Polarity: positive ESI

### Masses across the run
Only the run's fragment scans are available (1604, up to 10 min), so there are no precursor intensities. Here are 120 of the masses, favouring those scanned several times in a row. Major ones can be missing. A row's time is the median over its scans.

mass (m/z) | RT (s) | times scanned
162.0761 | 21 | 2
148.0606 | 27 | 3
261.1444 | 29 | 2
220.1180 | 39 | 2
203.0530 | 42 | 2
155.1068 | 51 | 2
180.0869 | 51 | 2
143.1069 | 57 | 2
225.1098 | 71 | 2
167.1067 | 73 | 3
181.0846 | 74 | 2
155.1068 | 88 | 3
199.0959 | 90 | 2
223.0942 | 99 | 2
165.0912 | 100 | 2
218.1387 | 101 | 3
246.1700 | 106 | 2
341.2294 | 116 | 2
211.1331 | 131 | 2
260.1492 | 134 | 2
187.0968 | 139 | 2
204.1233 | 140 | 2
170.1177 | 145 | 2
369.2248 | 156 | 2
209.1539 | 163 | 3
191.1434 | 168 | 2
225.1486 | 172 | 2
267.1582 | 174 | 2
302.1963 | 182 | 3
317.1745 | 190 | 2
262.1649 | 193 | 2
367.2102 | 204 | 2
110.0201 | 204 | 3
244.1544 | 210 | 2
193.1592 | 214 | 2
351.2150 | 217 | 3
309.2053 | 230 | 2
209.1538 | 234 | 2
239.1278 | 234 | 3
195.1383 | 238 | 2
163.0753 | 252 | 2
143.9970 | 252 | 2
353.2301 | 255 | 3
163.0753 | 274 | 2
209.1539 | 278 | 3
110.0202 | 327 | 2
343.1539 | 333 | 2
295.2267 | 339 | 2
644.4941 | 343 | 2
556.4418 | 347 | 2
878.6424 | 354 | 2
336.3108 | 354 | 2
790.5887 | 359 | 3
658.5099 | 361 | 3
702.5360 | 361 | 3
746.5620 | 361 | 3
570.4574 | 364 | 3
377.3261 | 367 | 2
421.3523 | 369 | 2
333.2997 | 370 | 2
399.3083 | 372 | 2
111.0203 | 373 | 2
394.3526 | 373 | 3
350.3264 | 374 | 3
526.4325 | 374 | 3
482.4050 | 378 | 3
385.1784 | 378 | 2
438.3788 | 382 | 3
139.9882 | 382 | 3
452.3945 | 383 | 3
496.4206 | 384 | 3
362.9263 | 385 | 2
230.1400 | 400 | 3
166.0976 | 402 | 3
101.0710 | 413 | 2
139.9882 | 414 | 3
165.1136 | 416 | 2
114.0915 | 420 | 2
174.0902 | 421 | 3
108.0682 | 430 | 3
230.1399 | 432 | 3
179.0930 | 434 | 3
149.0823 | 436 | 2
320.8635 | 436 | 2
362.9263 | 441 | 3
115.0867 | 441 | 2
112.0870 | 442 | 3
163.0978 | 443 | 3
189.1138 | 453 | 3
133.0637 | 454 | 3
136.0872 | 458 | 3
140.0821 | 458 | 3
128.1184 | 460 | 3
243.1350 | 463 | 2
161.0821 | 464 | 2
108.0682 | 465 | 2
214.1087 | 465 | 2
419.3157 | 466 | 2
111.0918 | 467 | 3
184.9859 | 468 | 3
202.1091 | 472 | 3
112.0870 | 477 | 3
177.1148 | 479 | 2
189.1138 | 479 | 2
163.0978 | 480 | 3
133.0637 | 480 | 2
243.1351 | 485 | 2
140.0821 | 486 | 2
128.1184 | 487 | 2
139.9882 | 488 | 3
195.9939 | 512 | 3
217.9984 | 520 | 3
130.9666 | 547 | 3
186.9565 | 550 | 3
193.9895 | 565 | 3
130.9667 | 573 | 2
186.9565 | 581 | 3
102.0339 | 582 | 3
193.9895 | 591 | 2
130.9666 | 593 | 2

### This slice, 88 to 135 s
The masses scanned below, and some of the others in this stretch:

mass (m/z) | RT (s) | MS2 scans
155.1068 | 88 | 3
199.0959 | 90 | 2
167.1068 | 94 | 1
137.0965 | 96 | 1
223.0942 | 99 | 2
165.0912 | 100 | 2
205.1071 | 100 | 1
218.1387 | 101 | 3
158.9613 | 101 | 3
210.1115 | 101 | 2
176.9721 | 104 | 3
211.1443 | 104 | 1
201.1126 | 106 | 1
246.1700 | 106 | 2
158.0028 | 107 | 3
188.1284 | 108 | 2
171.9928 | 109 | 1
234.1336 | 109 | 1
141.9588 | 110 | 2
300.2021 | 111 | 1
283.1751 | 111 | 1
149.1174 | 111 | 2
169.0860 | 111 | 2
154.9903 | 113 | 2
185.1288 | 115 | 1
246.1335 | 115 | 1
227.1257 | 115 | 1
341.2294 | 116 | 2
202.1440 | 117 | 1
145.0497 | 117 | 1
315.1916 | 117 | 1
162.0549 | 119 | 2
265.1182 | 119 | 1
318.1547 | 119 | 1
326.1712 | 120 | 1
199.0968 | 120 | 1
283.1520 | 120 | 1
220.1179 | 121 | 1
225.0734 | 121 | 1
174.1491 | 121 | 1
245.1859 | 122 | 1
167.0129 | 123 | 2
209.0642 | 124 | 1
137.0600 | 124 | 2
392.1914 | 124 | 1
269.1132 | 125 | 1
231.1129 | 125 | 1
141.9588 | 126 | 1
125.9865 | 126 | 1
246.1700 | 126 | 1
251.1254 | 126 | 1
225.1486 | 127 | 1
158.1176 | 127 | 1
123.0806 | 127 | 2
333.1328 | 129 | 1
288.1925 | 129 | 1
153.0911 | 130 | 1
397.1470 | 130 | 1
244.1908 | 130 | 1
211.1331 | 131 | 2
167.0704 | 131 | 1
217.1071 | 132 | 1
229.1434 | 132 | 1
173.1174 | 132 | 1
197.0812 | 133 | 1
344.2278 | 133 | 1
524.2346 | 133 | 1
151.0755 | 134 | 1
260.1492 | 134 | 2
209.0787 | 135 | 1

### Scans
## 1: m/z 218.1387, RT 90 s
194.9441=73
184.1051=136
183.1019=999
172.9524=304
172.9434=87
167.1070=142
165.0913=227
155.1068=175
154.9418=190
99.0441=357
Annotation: Ion C10H20NO4+, likely [M+NH4]+ of C10H16O4; structure open. Confidence 0.94.
Ranked candidates for C10H16O4 [M+NH4]+: 17% 6,9-dioxo-decanoic acid, CC(=O)CCC(=O)CCCCC(=O)O; 83% none of these
Annotated peaks: 183.1019 C10H15O3+ loss of H2O + NH3; 165.0913 C10H13O2+ loss of 2 H2O + NH3; 155.1068 C9H15O2+ loss of CH5NO2; 99.0441 C5H7O2+

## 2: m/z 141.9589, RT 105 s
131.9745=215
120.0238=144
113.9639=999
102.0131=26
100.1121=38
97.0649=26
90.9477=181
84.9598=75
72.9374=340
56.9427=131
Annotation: Reads as inorganic or metal-containing ion. Confidence 0.80.

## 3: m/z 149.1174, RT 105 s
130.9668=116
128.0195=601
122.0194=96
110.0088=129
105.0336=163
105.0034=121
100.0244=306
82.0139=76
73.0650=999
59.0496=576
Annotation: Ion C7H17O3+, likely [M+H]+ of C7H16O3; structure open. Confidence 0.98. Likely class: Organooxygen compounds.
Annotated peaks: 73.0650 C4H9O+ loss of C3H8O2; 59.0496 C3H7O+ loss of C4H10O2

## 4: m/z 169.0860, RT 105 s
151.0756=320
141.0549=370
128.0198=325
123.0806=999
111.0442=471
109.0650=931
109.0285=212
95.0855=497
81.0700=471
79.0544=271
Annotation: Ion C9H13O3+, likely [M+H]+ of C9H12O3; structure open. Confidence 0.87.
Annotated peaks: 151.0756 C9H11O2+ loss of H2O; 141.0549 C7H9O3+ loss of C2H4; 123.0806 C8H11O+ loss of CH2O2; 111.0442 C6H7O2+ loss of C3H6O; 109.0650 C7H9O+ loss of C2H4O2; 109.0285 C6H5O2+ loss of C3H8O; 95.0855 C7H11+ loss of C2H2O3; 81.0700 C6H9+ loss of C3H4O3; 79.0544 C6H7+ loss of C3H6O3

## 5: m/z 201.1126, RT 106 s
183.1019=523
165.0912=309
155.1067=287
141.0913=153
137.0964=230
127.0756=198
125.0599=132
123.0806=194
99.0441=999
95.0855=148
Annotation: Ion C10H17O4+, likely [M+H]+ of C10H16O4; structure open. Confidence 0.89.
Ranked candidates for C10H16O4 [M+H]+: 31% 6,9-dioxo-decanoic acid, CC(=O)CCC(=O)CCCCC(=O)O; 69% none of these
Annotated peaks: 183.1019 C10H15O3+ loss of H2O; 165.0912 C10H13O2+ loss of 2 H2O; 155.1067 C9H15O2+ loss of CH2O2; 141.0913 C8H13O2+ loss of C2H4O2; 137.0964 C9H13O+ loss of CH2O2 + H2O; 127.0756 C7H11O2+ loss of C3H6O2; 125.0599 C7H9O2+ loss of C3H8O2; 123.0806 C8H11O+ loss of C2H6O3; 99.0441 C5H7O2+; 95.0855 C7H11+

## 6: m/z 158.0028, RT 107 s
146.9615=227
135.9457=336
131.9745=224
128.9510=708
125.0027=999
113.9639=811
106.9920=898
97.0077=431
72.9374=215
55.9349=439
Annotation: Probably not a sample metabolite as such: iron adduct ion, FeC5H10O2+. Confidence 0.97.

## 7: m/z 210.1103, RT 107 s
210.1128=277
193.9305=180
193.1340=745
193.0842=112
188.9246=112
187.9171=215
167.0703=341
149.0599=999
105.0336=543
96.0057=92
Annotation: Ion formula C9H17NNaO3+; adduct and structure open. This ion alone may not settle the call. Some main peaks are unassigned, so the spectrum may be mixed.

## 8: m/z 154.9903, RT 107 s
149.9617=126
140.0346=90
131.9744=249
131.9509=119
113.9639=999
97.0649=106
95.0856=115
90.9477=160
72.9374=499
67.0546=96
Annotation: Reads as inorganic or metal-containing ion. Confidence 0.80.

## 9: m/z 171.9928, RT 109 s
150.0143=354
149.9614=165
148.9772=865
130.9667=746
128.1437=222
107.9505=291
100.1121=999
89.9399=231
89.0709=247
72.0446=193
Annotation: Reads as inorganic or metal-containing ion. Confidence 0.80.

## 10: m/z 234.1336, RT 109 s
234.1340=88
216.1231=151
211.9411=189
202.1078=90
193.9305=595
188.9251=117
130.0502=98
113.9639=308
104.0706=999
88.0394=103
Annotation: [M+H]+ of C10H19NO5; best candidate, uncertain: Methyl pantothenate, COC(=O)CCNC(=O)C(O)C(C)(C)CO. Confidence 0.66. Likely class: Carboxylic acids and derivatives.
Ranked candidates for C10H19NO5 [M+H]+: 66% Methyl pantothenate, COC(=O)CCNC(=O)C(O)C(C)(C)CO; 34% none of these
Annotated peaks: 234.1340 precursor; 216.1231 C10H18NO4+ loss of H2O; 202.1078 C9H16NO4+ loss of CH4O; 130.0502 C5H8NO3+; 104.0706 C4H10NO2+; 88.0394 C3H6NO2+

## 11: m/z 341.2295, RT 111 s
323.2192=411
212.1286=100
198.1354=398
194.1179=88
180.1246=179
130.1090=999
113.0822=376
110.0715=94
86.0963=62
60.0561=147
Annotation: Tentative composition C15H29N6O3+. Confidence 0.51.
Annotated peaks: 323.2192 C15H27N6O2+ loss of H2O; 212.1286 C11H18NO3+; 198.1354 C8H16N5O+; 194.1179 C11H16NO2+; 180.1246 C8H14N5+; 113.0822 C4H9N4+; 110.0715 C5H8N3+; 86.0963 C5H12N+

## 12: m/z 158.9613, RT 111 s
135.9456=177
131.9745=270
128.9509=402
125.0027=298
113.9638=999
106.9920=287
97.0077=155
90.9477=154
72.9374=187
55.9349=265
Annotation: Reads as salt cluster ion. Confidence 0.80.

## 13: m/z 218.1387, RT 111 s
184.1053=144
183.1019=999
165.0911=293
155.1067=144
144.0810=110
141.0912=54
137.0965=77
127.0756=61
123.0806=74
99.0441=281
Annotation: Ion C10H20NO4+, likely [M+NH4]+ of C10H16O4; structure open. Confidence 0.99.
Ranked candidates for C10H16O4 [M+NH4]+: 18% 6,9-dioxo-decanoic acid, CC(=O)CCC(=O)CCCCC(=O)O; 82% none of these
Annotated peaks: 183.1019 C10H15O3+ loss of H2O + NH3; 165.0911 C10H13O2+ loss of 2 H2O + NH3; 155.1067 C9H15O2+ loss of CH5NO2; 141.0912 C8H13O2+ loss of C2H7NO2; 137.0965 C9H13O+; 127.0756 C7H11O2+ loss of C3H9NO2; 123.0806 C8H11O+; 99.0441 C5H7O2+

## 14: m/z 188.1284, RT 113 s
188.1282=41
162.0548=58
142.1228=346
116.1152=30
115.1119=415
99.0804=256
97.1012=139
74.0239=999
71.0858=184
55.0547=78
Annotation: [M+H]+ of C9H17NO3, probably 2-amino-4-oxononanoic acid, CCCCCC(=O)CC(N)C(=O)O. Confidence 0.70. Likely class: Carboxylic acids and derivatives.
Ranked candidates for C9H17NO3 [M+H]+: 70% 2-amino-4-oxononanoic acid, CCCCCC(=O)CC(N)C(=O)O; 30% none of these
Annotated peaks: 188.1282 precursor; 142.1228 C8H16NO+ loss of CH2O2; 115.1119 C7H15O+ (*CC(=O)CCCCC); 99.0804 C6H11O+ (*C(=O)CCCCC); 97.1012 C7H13+ loss of C2H5NO3; 74.0239 C2H4NO2+; 71.0858 C5H11+ (*CCCCC); 55.0547 C4H7+

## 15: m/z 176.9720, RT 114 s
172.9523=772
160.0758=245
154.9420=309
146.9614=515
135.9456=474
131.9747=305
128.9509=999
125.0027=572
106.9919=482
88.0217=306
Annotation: Reads as inorganic or metal-containing ion. Confidence 0.80.

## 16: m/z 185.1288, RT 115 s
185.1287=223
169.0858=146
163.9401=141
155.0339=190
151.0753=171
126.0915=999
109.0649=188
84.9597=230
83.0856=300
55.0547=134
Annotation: Ion C9H17N2O2+, likely [M+H]+ of C9H16N2O2; structure open. A better scan would help confirm this. Confidence 0.77.
Annotated peaks: 185.1287 precursor; 126.0915 C7H12NO+ loss of C2H5NO; 109.0649 C7H9O+ loss of C2H8N2O; 83.0856 C6H11+; 55.0547 C4H7+

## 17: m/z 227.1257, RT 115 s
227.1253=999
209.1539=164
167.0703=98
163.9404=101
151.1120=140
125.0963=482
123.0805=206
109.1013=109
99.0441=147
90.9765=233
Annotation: Unknown.

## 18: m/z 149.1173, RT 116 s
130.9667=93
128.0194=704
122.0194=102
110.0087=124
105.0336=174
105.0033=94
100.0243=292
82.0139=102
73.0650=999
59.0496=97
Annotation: Ion C7H17O3+, likely [M+H]+ of C7H16O3; structure open. Some main peaks are unassigned, so the spectrum may be mixed.

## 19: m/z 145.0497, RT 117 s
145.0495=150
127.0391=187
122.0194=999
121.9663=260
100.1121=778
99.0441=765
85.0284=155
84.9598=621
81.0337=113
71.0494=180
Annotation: Ion formula C6H9O4+; adduct and structure open. Some main peaks are unassigned, so the spectrum may be mixed.

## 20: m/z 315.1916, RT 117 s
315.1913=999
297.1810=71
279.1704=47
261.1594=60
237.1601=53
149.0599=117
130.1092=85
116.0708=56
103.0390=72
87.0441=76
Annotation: Ion C15H27N2O5+, likely [M+H]+ of C15H26N2O5; structure open. A better scan would help confirm this. Confidence 0.85.
Annotated peaks: 315.1913 precursor; 297.1810 C15H25N2O4+ loss of H2O; 279.1704 C15H23N2O3+ loss of 2 H2O; 261.1594 C15H21N2O2+ loss of 3 H2O; 237.1601 C13H21N2O2+ loss of C2H6O3; 149.0599 C9H9O2+; 116.0708 C5H10NO2+; 103.0390 C4H7O3+; 87.0441 C4H7O2+

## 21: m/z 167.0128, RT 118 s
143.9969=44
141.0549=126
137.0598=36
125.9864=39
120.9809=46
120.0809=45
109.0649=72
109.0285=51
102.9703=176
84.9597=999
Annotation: Reads as inorganic or metal-containing ion. Confidence 0.80.

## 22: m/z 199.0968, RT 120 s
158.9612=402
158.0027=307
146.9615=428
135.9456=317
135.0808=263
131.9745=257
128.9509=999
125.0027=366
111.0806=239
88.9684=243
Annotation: Ion formula C10H15O4+; adduct and structure open. A better scan would help confirm this. Some main peaks are unassigned, so the spectrum may be mixed.

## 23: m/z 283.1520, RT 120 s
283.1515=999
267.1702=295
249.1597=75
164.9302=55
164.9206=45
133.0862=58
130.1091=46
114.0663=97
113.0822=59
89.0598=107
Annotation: Tentative composition C13H24NaO5+. A better scan would help confirm this.

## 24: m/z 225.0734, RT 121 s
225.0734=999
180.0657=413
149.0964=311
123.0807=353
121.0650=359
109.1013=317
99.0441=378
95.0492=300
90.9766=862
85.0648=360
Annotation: By mass alone: 123.0807 C8H11O+, 99.0441 C5H7O2+, 95.0492 C6H7O+, 85.0648 C5H9O+.

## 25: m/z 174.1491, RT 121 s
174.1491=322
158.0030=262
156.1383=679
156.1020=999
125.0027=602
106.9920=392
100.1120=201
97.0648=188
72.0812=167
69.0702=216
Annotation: Ion C9H20NO2+, likely [M+H]+ of C9H19NO2; structure open. Some main peaks are unassigned, so the spectrum may be mixed.

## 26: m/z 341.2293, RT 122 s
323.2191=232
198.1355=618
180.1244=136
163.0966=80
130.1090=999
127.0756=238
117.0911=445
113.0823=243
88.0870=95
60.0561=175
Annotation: Tentative composition C15H29N6O3+. Confidence 0.51.
Annotated peaks: 323.2191 C15H27N6O2+ loss of H2O; 198.1355 C8H16N5O+; 180.1244 C8H14N5+; 127.0756 C7H11O2+; 117.0911 C6H13O2+; 113.0823 C4H9N4+; 88.0870 C3H10N3+

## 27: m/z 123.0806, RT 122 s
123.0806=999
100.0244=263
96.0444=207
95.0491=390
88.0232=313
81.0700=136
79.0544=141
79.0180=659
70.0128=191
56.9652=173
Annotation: Ion formula C8H11O+; adduct and structure open. Possibly formed in the source. Confidence 0.99.
Annotated peaks: 123.0806 precursor; 95.0491 C6H7O+ loss of C2H4; 81.0700 C6H9+ loss of C2H2O; 79.0544 C6H7+ loss of C2H4O; 79.0180 C5H3O+ loss of C3H8

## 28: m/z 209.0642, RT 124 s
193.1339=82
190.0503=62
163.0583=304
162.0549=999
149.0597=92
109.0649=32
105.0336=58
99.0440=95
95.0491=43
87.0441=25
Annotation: Ion C10H10NO4+, likely [M+H]+ of C10H9NO4; structure open. What was isolated is the M+1 isotope of that ion. Confidence 0.79.

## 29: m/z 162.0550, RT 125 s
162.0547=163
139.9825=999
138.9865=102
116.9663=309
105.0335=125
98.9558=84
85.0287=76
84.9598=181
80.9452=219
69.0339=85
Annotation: Tentative composition C9H8NO2+. Some main peaks are unassigned, so the spectrum may be mixed.

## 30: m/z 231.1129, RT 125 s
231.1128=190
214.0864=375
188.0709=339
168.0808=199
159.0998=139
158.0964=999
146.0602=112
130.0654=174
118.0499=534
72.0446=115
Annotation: [M+H]+ of C13H14N2O2; best candidate, uncertain: Tetrahydroharman-3-carboxylic acid, CC1NC(C(=O)O)Cc2c1[nH]c1ccccc21. Confidence 0.53. Likely class: Harmala alkaloids.
Ranked candidates for C13H14N2O2 [M+H]+: 53% Tetrahydroharman-3-carboxylic acid, CC1NC(C(=O)O)Cc2c1[nH]c1ccccc21; 47% none of these
Annotated peaks: 231.1128 precursor; 214.0864 C13H12NO2+ loss of NH3; 188.0709 C11H10NO2+ loss of C2H5N; 168.0808 C12H10N+ loss of CH5NO2; 158.0964 C11H12N+ loss of C2H3NO2; 146.0602 C9H8NO+ loss of C4H7NO; 130.0654 C9H8N+; 72.0446 C3H6NO+

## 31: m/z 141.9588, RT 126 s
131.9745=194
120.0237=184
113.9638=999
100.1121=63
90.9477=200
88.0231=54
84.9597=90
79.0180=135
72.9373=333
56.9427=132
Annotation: Reads as inorganic or metal-containing ion. Confidence 0.80.

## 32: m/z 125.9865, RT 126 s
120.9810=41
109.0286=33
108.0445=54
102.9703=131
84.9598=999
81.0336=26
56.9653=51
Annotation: Probably not a sample metabolite as such: calcium adduct ion, CaC3H4NO2+. Confidence 0.65.

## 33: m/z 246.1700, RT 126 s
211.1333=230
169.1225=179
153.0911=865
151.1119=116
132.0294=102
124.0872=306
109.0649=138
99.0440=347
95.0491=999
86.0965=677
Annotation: Ion formula C12H24NO4+; adduct and structure open. Confidence 1.00.
Annotated peaks: 211.1333 C12H19O3+ loss of H2O + NH3; 169.1225 C10H17O2+ loss of C2H7NO2; 153.0911 C9H13O2+; 151.1119 C10H15O+; 109.0649 C7H9O+; 99.0440 C5H7O2+; 95.0491 C6H7O+

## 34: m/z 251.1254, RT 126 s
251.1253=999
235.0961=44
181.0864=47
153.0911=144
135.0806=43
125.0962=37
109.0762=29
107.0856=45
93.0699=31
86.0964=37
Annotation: By mass alone: 153.0911 C9H13O2+, 125.0962 C8H13O+, 109.0762 C6H9N2+, 107.0856 C8H11+, 93.0699 C7H9+, 86.0964 C5H12N+.

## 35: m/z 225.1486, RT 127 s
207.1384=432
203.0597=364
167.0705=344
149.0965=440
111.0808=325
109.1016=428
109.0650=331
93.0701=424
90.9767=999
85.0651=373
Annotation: Precursor loses H2O to 207.1384. By mass alone: 167.0705 C9H11O3+, 149.0965 C10H13O+, 111.0808 C7H11O+, 109.1016 C8H13+, 109.0650 C7H9O+, 93.0701 C7H9+, 85.0651 C5H9O+.

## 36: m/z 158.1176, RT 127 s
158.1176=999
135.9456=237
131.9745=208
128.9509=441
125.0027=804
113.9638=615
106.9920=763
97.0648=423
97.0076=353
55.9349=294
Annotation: Ion formula C8H16NO2+; adduct and structure open. Some main peaks are unassigned, so the spectrum may be mixed.

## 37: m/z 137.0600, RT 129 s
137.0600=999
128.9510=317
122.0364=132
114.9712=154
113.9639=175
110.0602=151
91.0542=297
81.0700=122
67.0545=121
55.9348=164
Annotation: Ion formula C8H9O2+; adduct and structure open. A better scan would help confirm this.

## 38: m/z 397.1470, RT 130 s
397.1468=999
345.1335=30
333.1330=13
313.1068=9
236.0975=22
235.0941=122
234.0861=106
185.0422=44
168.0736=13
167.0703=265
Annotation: Tentatively Dihydrosyringin, COc1cc(CCCO)cc(OC)c1OC1OC(CO)C(O)C(O)C1O or a related isomer (C17H26O9, [M+Na]+). Confidence 0.51.
Ranked candidates for C17H26O9 [M+Na]+: 41% Dihydrosyringin, COc1cc(CCCO)cc(OC)c1OC1OC(CO)C(O)C(O)C1O; 59% none of these
Annotated peaks: 397.1468 precursor; 235.0941 C11H16NaO4+; 234.0861 C11H15NaO4+•; 185.0422 C6H10NaO5+; 167.0703 C9H11O3+

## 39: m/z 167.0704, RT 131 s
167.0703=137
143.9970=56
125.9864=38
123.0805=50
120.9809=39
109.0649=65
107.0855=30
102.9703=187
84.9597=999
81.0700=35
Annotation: Ion formula C9H11O3+; adduct and structure open. Possibly formed in the source. Some main peaks are unassigned, so the spectrum may be mixed.

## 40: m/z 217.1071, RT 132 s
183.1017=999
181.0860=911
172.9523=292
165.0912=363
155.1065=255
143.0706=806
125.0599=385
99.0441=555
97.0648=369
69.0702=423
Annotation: Ion formula C10H17O5+; adduct and structure open. Confidence 0.98.
Annotated peaks: 181.0860 C10H13O3+ loss of 2 H2O; 155.1065 C9H15O2+ loss of CH2O3; 143.0706 C7H11O3+ loss of C3H6O2; 125.0599 C7H9O2+ loss of C3H8O3; 99.0441 C5H7O2+; 97.0648 C6H9O+; 69.0702 C5H9+

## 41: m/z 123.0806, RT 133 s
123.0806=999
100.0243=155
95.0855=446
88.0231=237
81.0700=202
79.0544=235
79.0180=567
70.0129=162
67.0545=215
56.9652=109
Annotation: Ion C8H11O+, likely [M+H]+ of C8H10O; structure open. Confidence 0.86.
Annotated peaks: 123.0806 precursor; 95.0855 C7H11+ loss of CO; 81.0700 C6H9+ loss of C2H2O; 79.0544 C6H7+ loss of C2H4O; 79.0180 C5H3O+ loss of C3H8; 67.0545 C5H7+ loss of C3H4O

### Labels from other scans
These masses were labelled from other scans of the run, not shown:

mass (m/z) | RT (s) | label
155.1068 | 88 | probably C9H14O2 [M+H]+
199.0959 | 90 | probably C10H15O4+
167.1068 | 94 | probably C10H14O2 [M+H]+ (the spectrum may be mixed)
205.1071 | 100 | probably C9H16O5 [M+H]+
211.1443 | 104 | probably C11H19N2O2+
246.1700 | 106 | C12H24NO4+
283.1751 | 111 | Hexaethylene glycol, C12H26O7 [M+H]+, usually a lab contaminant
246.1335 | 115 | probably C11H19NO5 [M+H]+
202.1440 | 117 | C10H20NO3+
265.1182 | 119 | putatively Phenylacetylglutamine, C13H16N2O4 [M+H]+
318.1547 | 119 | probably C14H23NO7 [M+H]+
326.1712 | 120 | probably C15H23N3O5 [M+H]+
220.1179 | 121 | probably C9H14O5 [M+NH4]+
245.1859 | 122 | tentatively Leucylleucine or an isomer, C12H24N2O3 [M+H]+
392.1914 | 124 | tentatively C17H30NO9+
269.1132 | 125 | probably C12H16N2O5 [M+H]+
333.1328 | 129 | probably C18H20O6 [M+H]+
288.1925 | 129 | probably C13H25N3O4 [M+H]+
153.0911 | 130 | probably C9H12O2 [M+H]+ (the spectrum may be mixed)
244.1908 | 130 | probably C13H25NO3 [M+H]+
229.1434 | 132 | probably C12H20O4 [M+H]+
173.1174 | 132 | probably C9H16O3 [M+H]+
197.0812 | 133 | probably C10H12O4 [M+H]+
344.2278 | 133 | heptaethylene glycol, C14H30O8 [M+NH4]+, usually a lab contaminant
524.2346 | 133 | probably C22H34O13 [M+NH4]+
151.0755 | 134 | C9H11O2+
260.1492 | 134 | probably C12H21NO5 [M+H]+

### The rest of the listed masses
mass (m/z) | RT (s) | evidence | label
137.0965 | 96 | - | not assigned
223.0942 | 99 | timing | probably [M+Na]+ of the molecule that gives 218.1387 (C10H16O4)
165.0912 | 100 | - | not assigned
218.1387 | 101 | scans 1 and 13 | probably C10H16O4 [M+NH4]+
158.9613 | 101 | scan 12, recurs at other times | probably a salt cluster ion (perhaps background, or a peak's tail)
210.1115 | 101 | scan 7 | probably C9H17NNaO3+ (the spectrum may be mixed)
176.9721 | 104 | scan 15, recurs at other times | probably an inorganic or metal-containing ion (perhaps background, or a peak's tail)
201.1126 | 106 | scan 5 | probably C10H16O4 [M+H]+
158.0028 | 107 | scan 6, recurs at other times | probably an iron adduct ion (perhaps background, or a peak's tail)
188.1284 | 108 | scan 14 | likely 2-amino-4-oxononanoic acid, C9H17NO3 [M+H]+
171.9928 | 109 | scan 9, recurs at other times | probably an inorganic or metal-containing ion (perhaps background, or a peak's tail)
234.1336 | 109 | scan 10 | tentatively Methyl pantothenate, C10H19NO5 [M+H]+
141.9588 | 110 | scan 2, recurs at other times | probably an inorganic or metal-containing ion (perhaps background, or a peak's tail)
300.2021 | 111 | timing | probably [M+NH4]+ of the molecule that gives 283.1751 (Hexaethylene glycol), usually a lab contaminant
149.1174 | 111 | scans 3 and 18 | probably C7H16O3 [M+H]+
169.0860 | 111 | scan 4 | probably C9H12O3 [M+H]+
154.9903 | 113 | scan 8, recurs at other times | probably an inorganic or metal-containing ion (perhaps background, or a peak's tail)
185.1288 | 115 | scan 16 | probably C9H16N2O2 [M+H]+
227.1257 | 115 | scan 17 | not assigned
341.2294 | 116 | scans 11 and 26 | tentatively C15H29N6O3+
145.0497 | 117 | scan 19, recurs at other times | probably C6H9O4+ (the spectrum may be mixed) (perhaps background, or a peak's tail)
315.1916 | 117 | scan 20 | probably C15H26N2O5 [M+H]+
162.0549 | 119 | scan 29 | tentatively C9H8NO2+ (the spectrum may be mixed)
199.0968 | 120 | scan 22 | probably C10H15O4+ (the spectrum may be mixed)
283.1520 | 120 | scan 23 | tentatively C13H24NaO5+
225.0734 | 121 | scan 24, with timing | probably [M+Na]+ of the molecule that gives 220.1179 (C9H14O5)
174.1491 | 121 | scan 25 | probably C9H19NO2 [M+H]+ (the spectrum may be mixed)
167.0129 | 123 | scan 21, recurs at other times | probably an inorganic or metal-containing ion (perhaps background, or a peak's tail)
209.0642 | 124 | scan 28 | perhaps an isotope peak of C10H10NO4+
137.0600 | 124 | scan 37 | probably C8H9O2+
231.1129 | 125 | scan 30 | tentatively Tetrahydroharman-3-carboxylic acid, C13H14N2O2 [M+H]+
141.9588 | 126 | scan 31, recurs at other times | probably an inorganic or metal-containing ion (perhaps background, or a peak's tail)
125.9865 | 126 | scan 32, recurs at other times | probably a calcium adduct ion (perhaps background, or a peak's tail)
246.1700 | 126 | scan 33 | C12H24NO4+
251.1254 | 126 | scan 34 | not assigned
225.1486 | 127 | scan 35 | not assigned
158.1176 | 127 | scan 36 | probably C8H16NO2+ (the spectrum may be mixed)
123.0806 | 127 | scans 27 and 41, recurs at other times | probably C8H10O [M+H]+ (perhaps background, or a peak's tail)
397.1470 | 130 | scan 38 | tentatively Dihydrosyringin or an isomer, C17H26O9 [M+Na]+
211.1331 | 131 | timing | probably [M+H-H2O]+ of the molecule that gives 229.1434 (C12H20O4)
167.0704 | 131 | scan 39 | probably C9H11O3+ (the spectrum may be mixed)
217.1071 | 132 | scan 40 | C10H17O5+
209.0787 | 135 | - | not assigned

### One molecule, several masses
- At 101 s, 2 masses probably come from one molecule, C10H16O4: 218.1387 [M+NH4]+ and 223.0942 [M+Na]+.
- At 111 s, 2 masses probably come from one molecule, Hexaethylene glycol (C12H26O7), usually a lab contaminant: 283.1751 [M+H]+ and 300.2021 [M+NH4]+.
- At 121 s, 2 masses probably come from one molecule, C9H14O5: 220.1179 [M+NH4]+ and 225.0734 [M+Na]+.
- At 132 s, 2 masses probably come from one molecule, C12H20O4: 229.1434 [M+H]+ and 211.1331 [M+H-H2O]+.